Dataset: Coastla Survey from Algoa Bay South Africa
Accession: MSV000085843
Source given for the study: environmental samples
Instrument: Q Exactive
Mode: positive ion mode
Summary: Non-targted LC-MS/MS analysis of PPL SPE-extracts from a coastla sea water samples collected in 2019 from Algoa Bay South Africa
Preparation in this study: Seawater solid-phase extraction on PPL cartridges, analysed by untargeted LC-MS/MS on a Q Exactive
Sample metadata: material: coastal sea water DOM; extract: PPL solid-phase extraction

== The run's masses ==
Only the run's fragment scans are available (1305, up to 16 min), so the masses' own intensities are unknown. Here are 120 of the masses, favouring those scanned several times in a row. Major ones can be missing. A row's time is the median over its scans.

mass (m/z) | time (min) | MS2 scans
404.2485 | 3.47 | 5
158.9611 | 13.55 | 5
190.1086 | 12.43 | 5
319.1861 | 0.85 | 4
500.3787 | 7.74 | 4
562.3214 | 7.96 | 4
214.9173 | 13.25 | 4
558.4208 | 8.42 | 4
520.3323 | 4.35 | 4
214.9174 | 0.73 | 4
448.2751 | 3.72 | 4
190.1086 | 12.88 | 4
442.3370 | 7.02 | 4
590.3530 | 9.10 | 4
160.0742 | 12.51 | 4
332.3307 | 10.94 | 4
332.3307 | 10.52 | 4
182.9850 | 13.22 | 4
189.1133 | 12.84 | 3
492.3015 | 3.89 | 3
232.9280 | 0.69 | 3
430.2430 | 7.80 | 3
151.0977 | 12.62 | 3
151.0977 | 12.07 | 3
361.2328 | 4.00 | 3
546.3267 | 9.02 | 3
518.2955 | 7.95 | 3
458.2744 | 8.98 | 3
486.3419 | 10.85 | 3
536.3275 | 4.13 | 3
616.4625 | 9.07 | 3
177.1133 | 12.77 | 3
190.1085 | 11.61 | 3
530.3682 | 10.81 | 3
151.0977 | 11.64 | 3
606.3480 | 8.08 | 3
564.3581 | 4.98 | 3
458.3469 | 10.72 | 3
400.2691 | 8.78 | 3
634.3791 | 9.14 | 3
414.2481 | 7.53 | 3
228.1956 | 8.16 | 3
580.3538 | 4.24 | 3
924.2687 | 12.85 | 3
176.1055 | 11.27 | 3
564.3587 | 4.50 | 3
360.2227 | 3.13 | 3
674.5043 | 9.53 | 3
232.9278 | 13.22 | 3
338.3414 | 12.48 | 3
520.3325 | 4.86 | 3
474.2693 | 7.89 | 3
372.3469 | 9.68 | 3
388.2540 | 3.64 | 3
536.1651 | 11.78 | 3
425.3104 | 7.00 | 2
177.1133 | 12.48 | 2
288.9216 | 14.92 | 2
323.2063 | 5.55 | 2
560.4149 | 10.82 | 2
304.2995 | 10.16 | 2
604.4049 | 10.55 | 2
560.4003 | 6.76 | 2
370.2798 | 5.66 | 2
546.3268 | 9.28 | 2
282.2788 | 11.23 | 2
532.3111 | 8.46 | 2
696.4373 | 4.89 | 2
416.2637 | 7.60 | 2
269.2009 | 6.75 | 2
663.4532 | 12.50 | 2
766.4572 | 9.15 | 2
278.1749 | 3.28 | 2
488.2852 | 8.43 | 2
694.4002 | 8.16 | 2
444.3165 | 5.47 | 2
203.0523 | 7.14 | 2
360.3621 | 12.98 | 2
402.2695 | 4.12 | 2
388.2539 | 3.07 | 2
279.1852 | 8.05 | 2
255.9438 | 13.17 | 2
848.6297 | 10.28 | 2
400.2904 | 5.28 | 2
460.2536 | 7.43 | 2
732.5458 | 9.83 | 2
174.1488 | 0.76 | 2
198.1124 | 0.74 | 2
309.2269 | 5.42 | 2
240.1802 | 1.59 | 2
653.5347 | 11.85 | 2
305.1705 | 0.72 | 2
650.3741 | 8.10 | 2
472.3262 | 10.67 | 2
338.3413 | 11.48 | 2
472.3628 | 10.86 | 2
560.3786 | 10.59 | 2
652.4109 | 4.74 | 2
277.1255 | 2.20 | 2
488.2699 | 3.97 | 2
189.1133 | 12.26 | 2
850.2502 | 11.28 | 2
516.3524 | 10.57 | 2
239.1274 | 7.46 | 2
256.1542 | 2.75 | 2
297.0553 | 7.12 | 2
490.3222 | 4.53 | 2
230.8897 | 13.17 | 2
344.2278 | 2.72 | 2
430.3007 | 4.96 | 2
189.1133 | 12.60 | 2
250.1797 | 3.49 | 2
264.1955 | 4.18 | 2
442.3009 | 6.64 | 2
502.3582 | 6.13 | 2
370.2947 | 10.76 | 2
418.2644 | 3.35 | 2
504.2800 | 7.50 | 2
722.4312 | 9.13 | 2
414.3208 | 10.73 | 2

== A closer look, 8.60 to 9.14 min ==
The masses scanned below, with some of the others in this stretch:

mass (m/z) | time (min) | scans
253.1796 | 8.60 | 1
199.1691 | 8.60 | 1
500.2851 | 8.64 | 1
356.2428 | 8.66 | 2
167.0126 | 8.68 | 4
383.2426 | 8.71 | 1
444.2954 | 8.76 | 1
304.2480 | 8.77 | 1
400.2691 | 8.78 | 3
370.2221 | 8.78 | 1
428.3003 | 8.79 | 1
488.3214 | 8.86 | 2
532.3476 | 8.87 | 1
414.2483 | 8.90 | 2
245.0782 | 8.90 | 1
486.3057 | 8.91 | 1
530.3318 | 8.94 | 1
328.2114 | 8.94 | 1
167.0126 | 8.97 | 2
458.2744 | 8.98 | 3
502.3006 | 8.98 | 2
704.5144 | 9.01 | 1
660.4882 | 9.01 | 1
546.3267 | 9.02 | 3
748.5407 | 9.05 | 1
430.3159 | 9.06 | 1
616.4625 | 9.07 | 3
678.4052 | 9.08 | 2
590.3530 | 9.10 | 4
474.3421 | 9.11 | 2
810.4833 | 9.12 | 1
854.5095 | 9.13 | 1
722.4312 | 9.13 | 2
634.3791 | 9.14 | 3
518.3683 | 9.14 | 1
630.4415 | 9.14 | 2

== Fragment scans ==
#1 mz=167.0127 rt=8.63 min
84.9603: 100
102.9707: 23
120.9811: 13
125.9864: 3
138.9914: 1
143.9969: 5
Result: Likely inorganic or metal-containing ion. (p = 0.80)

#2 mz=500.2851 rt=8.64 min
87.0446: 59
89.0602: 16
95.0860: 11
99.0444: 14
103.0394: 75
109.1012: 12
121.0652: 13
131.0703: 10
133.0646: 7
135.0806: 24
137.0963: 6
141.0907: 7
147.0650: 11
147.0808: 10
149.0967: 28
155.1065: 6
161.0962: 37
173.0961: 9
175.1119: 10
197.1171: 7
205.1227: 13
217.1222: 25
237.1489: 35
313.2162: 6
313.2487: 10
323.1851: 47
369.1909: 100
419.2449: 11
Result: Best ion formula, uncertain: C25H42NO9+. (p = 0.55).
Peak formulas, by exact mass: 87.0446 C4H7O2+; 89.0602 C4H9O2+; 95.0860 C7H11+; 99.0444 C5H7O2+; 103.0394 C4H7O3+; 109.1012 C8H13+; 121.0652 C8H9O+; 131.0703 C6H11O3+; 133.0646 C9H9O+; 135.0806 C9H11O+; 137.0963 C9H13O+; 141.0907 C8H13O2+; 147.0650 C6H11O4+; 147.0808 C10H11O+; 149.0967 C10H13O+; 155.1065 C9H15O2+; 161.0962 C11H13O+; 173.0961 C12H13O+; 175.1119 C12H15O+; 197.1171 C11H17O3+; 205.1227 C13H17O2+; 217.1222 C14H17O2+; 237.1489 C14H21O3+; 323.1851 C18H27O5+ loss of C7H15NO4; 369.1909 C19H29O7+ loss of C6H13NO2; 419.2449 C24H35O6+

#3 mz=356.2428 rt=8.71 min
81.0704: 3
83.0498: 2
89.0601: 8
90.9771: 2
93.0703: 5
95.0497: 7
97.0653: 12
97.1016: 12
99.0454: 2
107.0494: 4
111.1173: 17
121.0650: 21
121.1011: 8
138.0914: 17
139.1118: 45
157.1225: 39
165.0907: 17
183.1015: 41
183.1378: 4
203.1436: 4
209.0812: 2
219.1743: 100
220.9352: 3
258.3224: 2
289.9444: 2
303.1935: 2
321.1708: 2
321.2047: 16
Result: Likely formula C19H30O5 ([M+NH4]+, ion C19H34NO5+). (p = 0.91).
Peak formulas, by exact mass: 93.0703 C7H9+; 95.0497 C6H7O+; 97.0653 C6H9O+; 97.1016 C7H13+; 111.1173 C8H15+; 121.0650 C8H9O+; 121.1011 C9H13+; 139.1118 C9H15O+; 157.1225 C9H17O2+ loss of C10H17NO3; 165.0907 C10H13O2+ loss of C9H21NO3; 183.1015 C10H15O3+ loss of C9H19NO2; 219.1743 C15H23O+ loss of C4H11NO4

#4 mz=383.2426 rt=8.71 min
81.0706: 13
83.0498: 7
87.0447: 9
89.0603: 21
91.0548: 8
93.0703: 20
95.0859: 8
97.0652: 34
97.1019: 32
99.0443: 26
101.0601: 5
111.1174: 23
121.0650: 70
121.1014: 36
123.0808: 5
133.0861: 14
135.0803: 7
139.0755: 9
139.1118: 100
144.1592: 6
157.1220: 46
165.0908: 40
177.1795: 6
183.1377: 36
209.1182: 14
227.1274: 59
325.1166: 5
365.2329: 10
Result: Likely formula C21H34O6 ([M+H]+, ion C21H35O6+). (p = 0.97).
Peak formulas, by exact mass: 81.0706 C6H9+; 83.0498 C5H7O+; 87.0447 C4H7O2+; 91.0548 C7H7+; 93.0703 C7H9+; 95.0859 C7H11+; 97.0652 C6H9O+; 97.1019 C7H13+; 99.0443 C5H7O2+; 101.0601 C5H9O2+; 111.1174 C8H15+; 121.0650 C8H9O+; 121.1014 C9H13+; 123.0808 C8H11O+; 135.0803 C9H11O+; 139.0755 C8H11O2+; 139.1118 C9H15O+; 157.1220 C9H17O2+; 165.0908 C10H13O2+; 183.1377 C11H19O2+; 209.1182 C12H17O3+ loss of C9H18O3; 227.1274 C12H19O4+ loss of C9H16O2; 365.2329 C21H33O5+ loss of H2O

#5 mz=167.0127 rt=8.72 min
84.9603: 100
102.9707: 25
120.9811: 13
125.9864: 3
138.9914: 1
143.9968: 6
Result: Likely inorganic or metal-containing ion. (p = 0.80)

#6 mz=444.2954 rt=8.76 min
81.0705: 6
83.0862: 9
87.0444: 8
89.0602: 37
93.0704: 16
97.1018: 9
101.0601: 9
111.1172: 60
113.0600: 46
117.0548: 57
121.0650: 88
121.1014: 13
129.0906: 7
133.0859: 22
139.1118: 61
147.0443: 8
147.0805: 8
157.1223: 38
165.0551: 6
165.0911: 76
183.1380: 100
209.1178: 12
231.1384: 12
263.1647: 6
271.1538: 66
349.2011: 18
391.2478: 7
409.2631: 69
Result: Likely formula C23H38O7 ([M+NH4]+, ion C23H42NO7+). (p = 0.97).
Peak formulas, by exact mass: 81.0705 C6H9+; 83.0862 C6H11+; 87.0444 C4H7O2+; 89.0602 C4H9O2+; 93.0704 C7H9+; 97.1018 C7H13+; 101.0601 C5H9O2+; 111.1172 C8H15+; 113.0600 C6H9O2+; 117.0548 C5H9O3+; 121.0650 C8H9O+; 121.1014 C9H13+; 129.0906 C7H13O2+; 139.1118 C9H15O+; 147.0443 C9H7O2+; 147.0805 C10H11O+; 157.1223 C9H17O2+; 165.0551 C9H9O3+; 165.0911 C10H13O2+; 183.1380 C11H19O2+; 209.1178 C12H17O3+; 231.1384 C15H19O2+; 271.1538 C14H23O5+ loss of C9H19NO2; 349.2011 C20H29O5+; 391.2478 C23H35O5+ loss of 2 H2O + NH3

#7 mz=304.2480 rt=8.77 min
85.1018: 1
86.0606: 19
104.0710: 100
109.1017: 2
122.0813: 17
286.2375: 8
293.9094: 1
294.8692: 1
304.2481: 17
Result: Likely formula C16H33NO4 ([M+H]+, ion C16H34NO4+). (p = 0.97).
Peak formulas, by exact mass: 86.0606 C4H8NO+; 104.0710 C4H10NO2+; 122.0813 C4H12NO3+ loss of C12H22O; 286.2375 C16H32NO3+ loss of H2O; 304.2481 C16H34NO4+ precursor
Possible structures for C16H33NO4 [M+H]+ (probability): [2-amino-3-hydroxy-2-(hydroxymethyl)propyl] dodecanoate, CCCCCCCCCCCC(=O)OCC(N)(CO)CO 6%; N-[1,3-dihydroxy-2-(hydroxymethyl)propan-2-yl]dodecanamide, CCCCCCCCCCCC(=O)NC(CO)(CO)CO 4%; none of these 90%

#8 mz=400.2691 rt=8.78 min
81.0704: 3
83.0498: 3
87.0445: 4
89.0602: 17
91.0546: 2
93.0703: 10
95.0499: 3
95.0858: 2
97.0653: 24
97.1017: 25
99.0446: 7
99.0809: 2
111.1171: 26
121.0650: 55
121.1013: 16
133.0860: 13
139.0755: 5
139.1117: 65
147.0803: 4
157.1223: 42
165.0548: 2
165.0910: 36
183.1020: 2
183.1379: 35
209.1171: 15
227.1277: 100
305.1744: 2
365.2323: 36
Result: Appears at about the same time as scan 4, and together they fit one molecule, C21H34O6, as [M+H]+ there and [M+NH4]+ here. So this ion is probably C21H38NO6+.
Peak formulas, by exact mass: 93.0703 C7H9+; 97.0653 C6H9O+; 97.1017 C7H13+; 99.0446 C5H7O2+; 111.1171 C8H15+; 121.0650 C8H9O+; 121.1013 C9H13+; 139.0755 C8H11O2+; 139.1117 C9H15O+; 147.0803 C10H11O+; 157.1223 C9H17O2+; 165.0910 C10H13O2+; 183.1379 C11H19O2+; 209.1171 C12H17O3+ loss of C9H21NO3; 227.1277 C12H19O4+ loss of C9H19NO2; 365.2323 C21H33O5+ loss of H2O + NH3

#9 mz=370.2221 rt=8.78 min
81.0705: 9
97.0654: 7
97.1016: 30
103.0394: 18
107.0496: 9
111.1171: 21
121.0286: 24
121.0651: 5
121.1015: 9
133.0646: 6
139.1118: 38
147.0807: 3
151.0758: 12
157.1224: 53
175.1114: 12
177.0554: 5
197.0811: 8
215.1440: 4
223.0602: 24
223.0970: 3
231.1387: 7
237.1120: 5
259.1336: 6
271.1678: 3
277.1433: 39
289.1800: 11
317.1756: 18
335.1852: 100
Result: Likely formula C19H28O6 ([M+NH4]+, ion C19H32NO6+). (p = 0.97).
Peak formulas, by exact mass: 81.0705 C6H9+; 97.0654 C6H9O+; 97.1016 C7H13+; 103.0394 C4H7O3+; 107.0496 C7H7O+; 111.1171 C8H15+; 121.0286 C7H5O2+; 121.0651 C8H9O+; 121.1015 C9H13+; 133.0646 C9H9O+; 139.1118 C9H15O+; 151.0758 C9H11O2+; 157.1224 C9H17O2+; 175.1114 C12H15O+ loss of C7H17NO5; 177.0554 C10H9O3+; 197.0811 C10H13O4+ loss of C9H19NO2; 237.1120 C13H17O4+ loss of C6H15NO2; 259.1336 C16H19O3+; 277.1433 C16H21O4+; 289.1800 C18H25O3+; 317.1756 C19H25O4+ loss of 2 H2O + NH3; 335.1852 C19H27O5+ loss of H2O + NH3

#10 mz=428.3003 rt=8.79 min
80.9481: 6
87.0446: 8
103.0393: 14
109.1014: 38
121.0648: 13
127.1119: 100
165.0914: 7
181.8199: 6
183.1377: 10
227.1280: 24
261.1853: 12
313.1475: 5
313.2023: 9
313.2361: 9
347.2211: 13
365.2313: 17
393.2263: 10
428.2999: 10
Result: Composition C23H42NO6+; not identified further. (p = 0.99).
Peak formulas, by exact mass: 87.0446 C4H7O2+; 103.0393 C4H7O3+; 109.1014 C8H13+; 121.0648 C8H9O+; 127.1119 C8H15O+; 165.0914 C10H13O2+; 183.1377 C11H19O2+; 227.1280 C12H19O4+; 313.2023 C17H29O5+ loss of C6H13NO; 428.2999 C23H42NO6+ precursor

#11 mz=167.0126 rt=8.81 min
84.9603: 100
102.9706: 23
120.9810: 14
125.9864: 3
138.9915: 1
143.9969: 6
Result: Likely inorganic or metal-containing ion. (p = 0.80)

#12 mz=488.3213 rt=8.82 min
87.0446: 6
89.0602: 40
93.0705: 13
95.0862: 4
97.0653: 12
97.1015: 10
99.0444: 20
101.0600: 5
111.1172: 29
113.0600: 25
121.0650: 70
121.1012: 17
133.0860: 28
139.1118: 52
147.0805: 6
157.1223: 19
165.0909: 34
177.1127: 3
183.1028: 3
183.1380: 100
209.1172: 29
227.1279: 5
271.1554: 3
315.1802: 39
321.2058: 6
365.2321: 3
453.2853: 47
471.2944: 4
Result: Likely formula C25H42O8 ([M+NH4]+, ion C25H46NO8+). (p = 0.99).
Peak formulas, by exact mass: 87.0446 C4H7O2+; 89.0602 C4H9O2+; 93.0705 C7H9+; 97.0653 C6H9O+; 97.1015 C7H13+; 99.0444 C5H7O2+; 101.0600 C5H9O2+; 111.1172 C8H15+; 113.0600 C6H9O2+; 121.0650 C8H9O+; 121.1012 C9H13+; 139.1118 C9H15O+; 147.0805 C10H11O+; 157.1223 C9H17O2+; 165.0909 C10H13O2+; 183.1380 C11H19O2+; 209.1172 C12H17O3+; 227.1279 C12H19O4+; 315.1802 C16H27O6+ loss of C9H19NO2; 453.2853 C25H41O7+ loss of H2O + NH3

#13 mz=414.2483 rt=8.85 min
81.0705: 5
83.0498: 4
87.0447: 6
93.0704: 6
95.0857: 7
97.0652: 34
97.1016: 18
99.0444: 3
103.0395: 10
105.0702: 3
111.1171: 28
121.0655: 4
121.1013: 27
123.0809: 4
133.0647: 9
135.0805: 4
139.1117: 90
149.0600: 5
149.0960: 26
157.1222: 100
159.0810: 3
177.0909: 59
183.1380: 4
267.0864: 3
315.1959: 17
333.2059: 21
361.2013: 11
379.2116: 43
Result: Composition C21H36NO7+; not identified further. (p = 0.99).
Peak formulas, by exact mass: 81.0705 C6H9+; 83.0498 C5H7O+; 87.0447 C4H7O2+; 93.0704 C7H9+; 95.0857 C7H11+; 97.0652 C6H9O+; 97.1016 C7H13+; 103.0395 C4H7O3+; 111.1171 C8H15+; 121.0655 C8H9O+; 121.1013 C9H13+; 123.0809 C8H11O+; 133.0647 C9H9O+; 139.1117 C9H15O+; 149.0600 C9H9O2+; 149.0960 C10H13O+; 157.1222 C9H17O2+; 177.0909 C11H13O2+; 315.1959 C20H27O3+; 333.2059 C20H29O4+; 361.2013 C21H29O5+ loss of 2 H2O + NH3; 379.2116 C21H31O6+ loss of H2O + NH3

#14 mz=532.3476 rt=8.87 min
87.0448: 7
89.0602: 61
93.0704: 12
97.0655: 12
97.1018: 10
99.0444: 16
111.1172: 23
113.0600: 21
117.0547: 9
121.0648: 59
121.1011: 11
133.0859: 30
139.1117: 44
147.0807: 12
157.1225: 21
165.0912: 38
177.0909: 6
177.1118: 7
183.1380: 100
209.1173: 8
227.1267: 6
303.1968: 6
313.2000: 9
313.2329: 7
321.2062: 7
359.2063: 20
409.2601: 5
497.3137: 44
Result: Likely formula C27H46O9 ([M+NH4]+, ion C27H50NO9+). (p = 0.93).
Peak formulas, by exact mass: 87.0448 C4H7O2+; 89.0602 C4H9O2+; 93.0704 C7H9+; 97.0655 C6H9O+; 97.1018 C7H13+; 99.0444 C5H7O2+; 111.1172 C8H15+; 113.0600 C6H9O2+; 117.0547 C5H9O3+; 121.0648 C8H9O+; 121.1011 C9H13+; 139.1117 C9H15O+; 147.0807 C10H11O+; 157.1225 C9H17O2+; 165.0912 C10H13O2+; 177.0909 C11H13O2+; 177.1118 C8H17O4+; 183.1380 C11H19O2+; 209.1173 C12H17O3+; 359.2063 C18H31O7+ loss of C9H19NO2; 497.3137 C27H45O8+ loss of H2O + NH3

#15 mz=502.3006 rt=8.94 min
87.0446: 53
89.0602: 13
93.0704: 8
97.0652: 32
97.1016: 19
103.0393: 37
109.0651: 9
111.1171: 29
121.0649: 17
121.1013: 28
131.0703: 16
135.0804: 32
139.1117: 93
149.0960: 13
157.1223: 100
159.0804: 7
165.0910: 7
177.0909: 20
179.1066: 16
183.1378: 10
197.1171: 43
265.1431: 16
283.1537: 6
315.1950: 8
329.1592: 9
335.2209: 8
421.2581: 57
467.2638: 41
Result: Likely formula C25H40O9 ([M+NH4]+, ion C25H44NO9+). (p = 0.94).
Peak formulas, by exact mass: 87.0446 C4H7O2+; 89.0602 C4H9O2+; 93.0704 C7H9+; 97.0652 C6H9O+; 97.1016 C7H13+; 103.0393 C4H7O3+; 109.0651 C7H9O+; 111.1171 C8H15+; 121.0649 C8H9O+; 121.1013 C9H13+; 131.0703 C6H11O3+; 135.0804 C9H11O+; 139.1117 C9H15O+; 149.0960 C10H13O+; 157.1223 C9H17O2+; 159.0804 C11H11O+; 165.0910 C10H13O2+; 177.0909 C11H13O2+; 179.1066 C11H15O2+; 183.1378 C11H19O2+; 197.1171 C11H17O3+; 329.1592 C16H25O7+ loss of C9H19NO2; 421.2581 C24H37O6+; 467.2638 C25H39O8+ loss of H2O + NH3

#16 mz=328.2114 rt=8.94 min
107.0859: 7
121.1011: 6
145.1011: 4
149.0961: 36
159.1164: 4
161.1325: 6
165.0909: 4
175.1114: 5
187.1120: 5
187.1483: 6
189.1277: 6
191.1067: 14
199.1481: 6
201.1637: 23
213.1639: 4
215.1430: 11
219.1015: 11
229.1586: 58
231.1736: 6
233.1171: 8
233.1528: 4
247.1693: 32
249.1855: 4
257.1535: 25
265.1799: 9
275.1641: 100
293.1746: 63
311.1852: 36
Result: Level 3: related to the [M+NH4]+ ion of Isolactarorufin, CC1(C)CC2C(C1)C(C)(O)C13CC1(COC3=O)C2O, with +C2H4O (+44.0262 Da). Ion C17H30NO5+, neutral C17H26O5. The scaffold is a hypothesis.
Peak formulas, by exact mass: 107.0859 C8H11+; 121.1011 C9H13+; 145.1011 C11H13+; 149.0961 C10H13O+ loss of C7H17NO4; 159.1164 C12H15+; 161.1325 C12H17+ loss of C5H13NO5; 165.0909 C10H13O2+ loss of C7H17NO3; 175.1114 C12H15O+; 215.1430 C15H19O+; 229.1586 C16H21O+; 247.1693 C16H23O2+; 257.1535 C17H21O2+; 265.1799 C16H25O3+ loss of CH5NO2; 275.1641 C17H23O3+ loss of 2 H2O + NH3; 293.1746 C17H25O4+ loss of H2O + NH3; 311.1852 C17H27O5+ loss of NH3

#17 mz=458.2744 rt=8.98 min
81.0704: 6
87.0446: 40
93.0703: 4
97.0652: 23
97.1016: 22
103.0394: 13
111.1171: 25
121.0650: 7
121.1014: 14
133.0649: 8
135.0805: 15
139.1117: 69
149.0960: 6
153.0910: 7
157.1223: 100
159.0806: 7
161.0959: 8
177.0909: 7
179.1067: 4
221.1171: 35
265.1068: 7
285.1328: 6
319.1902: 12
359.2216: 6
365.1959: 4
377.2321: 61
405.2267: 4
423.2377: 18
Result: Likely formula C23H36O8 ([M+NH4]+, ion C23H40NO8+). (p = 0.94).
Peak formulas, by exact mass: 81.0704 C6H9+; 87.0446 C4H7O2+; 97.0652 C6H9O+; 97.1016 C7H13+; 103.0394 C4H7O3+; 111.1171 C8H15+; 121.0650 C8H9O+; 121.1014 C9H13+; 133.0649 C9H9O+; 135.0805 C9H11O+; 139.1117 C9H15O+; 149.0960 C10H13O+; 153.0910 C9H13O2+; 157.1223 C9H17O2+; 159.0806 C11H11O+; 161.0959 C11H13O+; 177.0909 C11H13O2+; 221.1171 C13H17O3+; 359.2216 C22H31O4+; 365.1959 C20H29O6+; 377.2321 C22H33O5+; 423.2377 C23H35O7+ loss of H2O + NH3

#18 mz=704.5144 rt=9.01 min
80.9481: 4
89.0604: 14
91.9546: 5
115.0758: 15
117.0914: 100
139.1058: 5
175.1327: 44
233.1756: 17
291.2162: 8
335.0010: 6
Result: Low-mass fragments fit 117.0914 C6H13O2+, 115.0758 C6H11O2+, 89.0604 C4H9O2+. No formula scored well. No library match.

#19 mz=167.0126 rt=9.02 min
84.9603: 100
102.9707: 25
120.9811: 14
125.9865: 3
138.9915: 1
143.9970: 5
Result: Likely inorganic or metal-containing ion. (p = 0.80)

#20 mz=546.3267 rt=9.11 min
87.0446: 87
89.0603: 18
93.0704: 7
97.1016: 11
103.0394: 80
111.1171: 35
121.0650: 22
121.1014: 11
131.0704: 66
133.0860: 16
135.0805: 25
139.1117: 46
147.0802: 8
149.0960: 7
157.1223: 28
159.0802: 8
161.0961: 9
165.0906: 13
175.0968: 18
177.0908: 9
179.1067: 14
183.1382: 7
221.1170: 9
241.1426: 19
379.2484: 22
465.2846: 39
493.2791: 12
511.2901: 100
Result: Likely formula C27H44O10 ([M+NH4]+, ion C27H48NO10+). (p = 0.97).
Peak formulas, by exact mass: 87.0446 C4H7O2+; 89.0603 C4H9O2+; 93.0704 C7H9+; 97.1016 C7H13+; 103.0394 C4H7O3+; 111.1171 C8H15+; 121.0650 C8H9O+; 121.1014 C9H13+; 131.0704 C6H11O3+; 135.0805 C9H11O+; 139.1117 C9H15O+; 147.0802 C10H11O+; 149.0960 C10H13O+; 157.1223 C9H17O2+; 159.0802 C11H11O+; 161.0961 C11H13O+; 165.0906 C10H13O2+; 175.0968 C8H15O4+; 177.0908 C11H13O2+; 179.1067 C11H15O2+; 183.1382 C11H19O2+; 221.1170 C13H17O3+; 379.2484 C22H35O5+ loss of C5H13NO5; 465.2846 C26H41O7+; 511.2901 C27H43O9+ loss of H2O + NH3

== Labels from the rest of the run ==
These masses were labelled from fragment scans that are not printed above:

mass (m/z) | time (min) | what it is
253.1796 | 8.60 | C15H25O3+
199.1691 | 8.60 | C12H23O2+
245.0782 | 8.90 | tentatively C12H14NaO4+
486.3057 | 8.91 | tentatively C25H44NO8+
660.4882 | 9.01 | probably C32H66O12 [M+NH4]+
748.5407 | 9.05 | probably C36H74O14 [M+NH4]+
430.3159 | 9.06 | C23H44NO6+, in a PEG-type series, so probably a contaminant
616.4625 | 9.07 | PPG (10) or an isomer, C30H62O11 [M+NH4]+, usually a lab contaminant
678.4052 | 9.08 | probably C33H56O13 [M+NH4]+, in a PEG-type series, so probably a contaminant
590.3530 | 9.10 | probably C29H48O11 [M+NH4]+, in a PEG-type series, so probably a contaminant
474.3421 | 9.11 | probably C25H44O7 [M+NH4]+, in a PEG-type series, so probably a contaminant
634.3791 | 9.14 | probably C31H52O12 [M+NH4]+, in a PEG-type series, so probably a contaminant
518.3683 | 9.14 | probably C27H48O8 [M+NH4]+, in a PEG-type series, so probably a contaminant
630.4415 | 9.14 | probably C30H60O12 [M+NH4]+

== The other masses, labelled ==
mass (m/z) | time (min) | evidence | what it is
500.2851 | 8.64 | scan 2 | tentatively C25H42NO9+
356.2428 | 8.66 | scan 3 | probably C19H30O5 [M+NH4]+, in a PEG-type series, so probably a contaminant
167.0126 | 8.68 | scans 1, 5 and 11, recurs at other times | probably an inorganic or metal-containing ion (perhaps background, or a peak's tail)
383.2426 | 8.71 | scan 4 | probably C21H34O6 [M+H]+
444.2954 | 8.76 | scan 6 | probably C23H38O7 [M+NH4]+, in a PEG-type series, so probably a contaminant
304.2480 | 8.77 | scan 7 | probably C16H33NO4 [M+H]+
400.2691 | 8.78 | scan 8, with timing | probably [M+NH4]+ of the molecule that gives 383.2426 (C21H34O6)
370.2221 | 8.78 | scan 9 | probably C19H28O6 [M+NH4]+, in a PEG-type series, so probably a contaminant
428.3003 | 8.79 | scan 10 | C23H42NO6+
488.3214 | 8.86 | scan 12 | probably C25H42O8 [M+NH4]+, in a PEG-type series, so probably a contaminant
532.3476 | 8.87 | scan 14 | probably C27H46O9 [M+NH4]+, in a PEG-type series, so probably a contaminant
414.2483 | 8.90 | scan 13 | C21H36NO7+, in a PEG-type series, so probably a contaminant
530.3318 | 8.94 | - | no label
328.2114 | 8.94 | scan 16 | probably C17H26O5 [M+NH4]+
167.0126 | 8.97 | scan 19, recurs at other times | probably an inorganic or metal-containing ion (perhaps background, or a peak's tail)
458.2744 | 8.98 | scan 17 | probably C23H36O8 [M+NH4]+, in a PEG-type series, so probably a contaminant
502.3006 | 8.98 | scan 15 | probably C25H40O9 [M+NH4]+, in a PEG-type series, so probably a contaminant
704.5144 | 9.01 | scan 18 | no label
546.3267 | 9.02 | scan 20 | probably C27H44O10 [M+NH4]+, in a PEG-type series, so probably a contaminant
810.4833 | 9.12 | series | probably a PEG-type polymer or detergent, one of a series with steps of C2H4O
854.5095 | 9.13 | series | probably a PEG-type polymer or detergent, one of a series with steps of C2H4O
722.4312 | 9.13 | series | probably a PEG-type polymer or detergent, one of a series with steps of C2H4O

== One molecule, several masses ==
- At 8.71 min, 2 masses probably come from one molecule, C21H34O6: 383.2426 [M+H]+ and 400.2691 [M+NH4]+.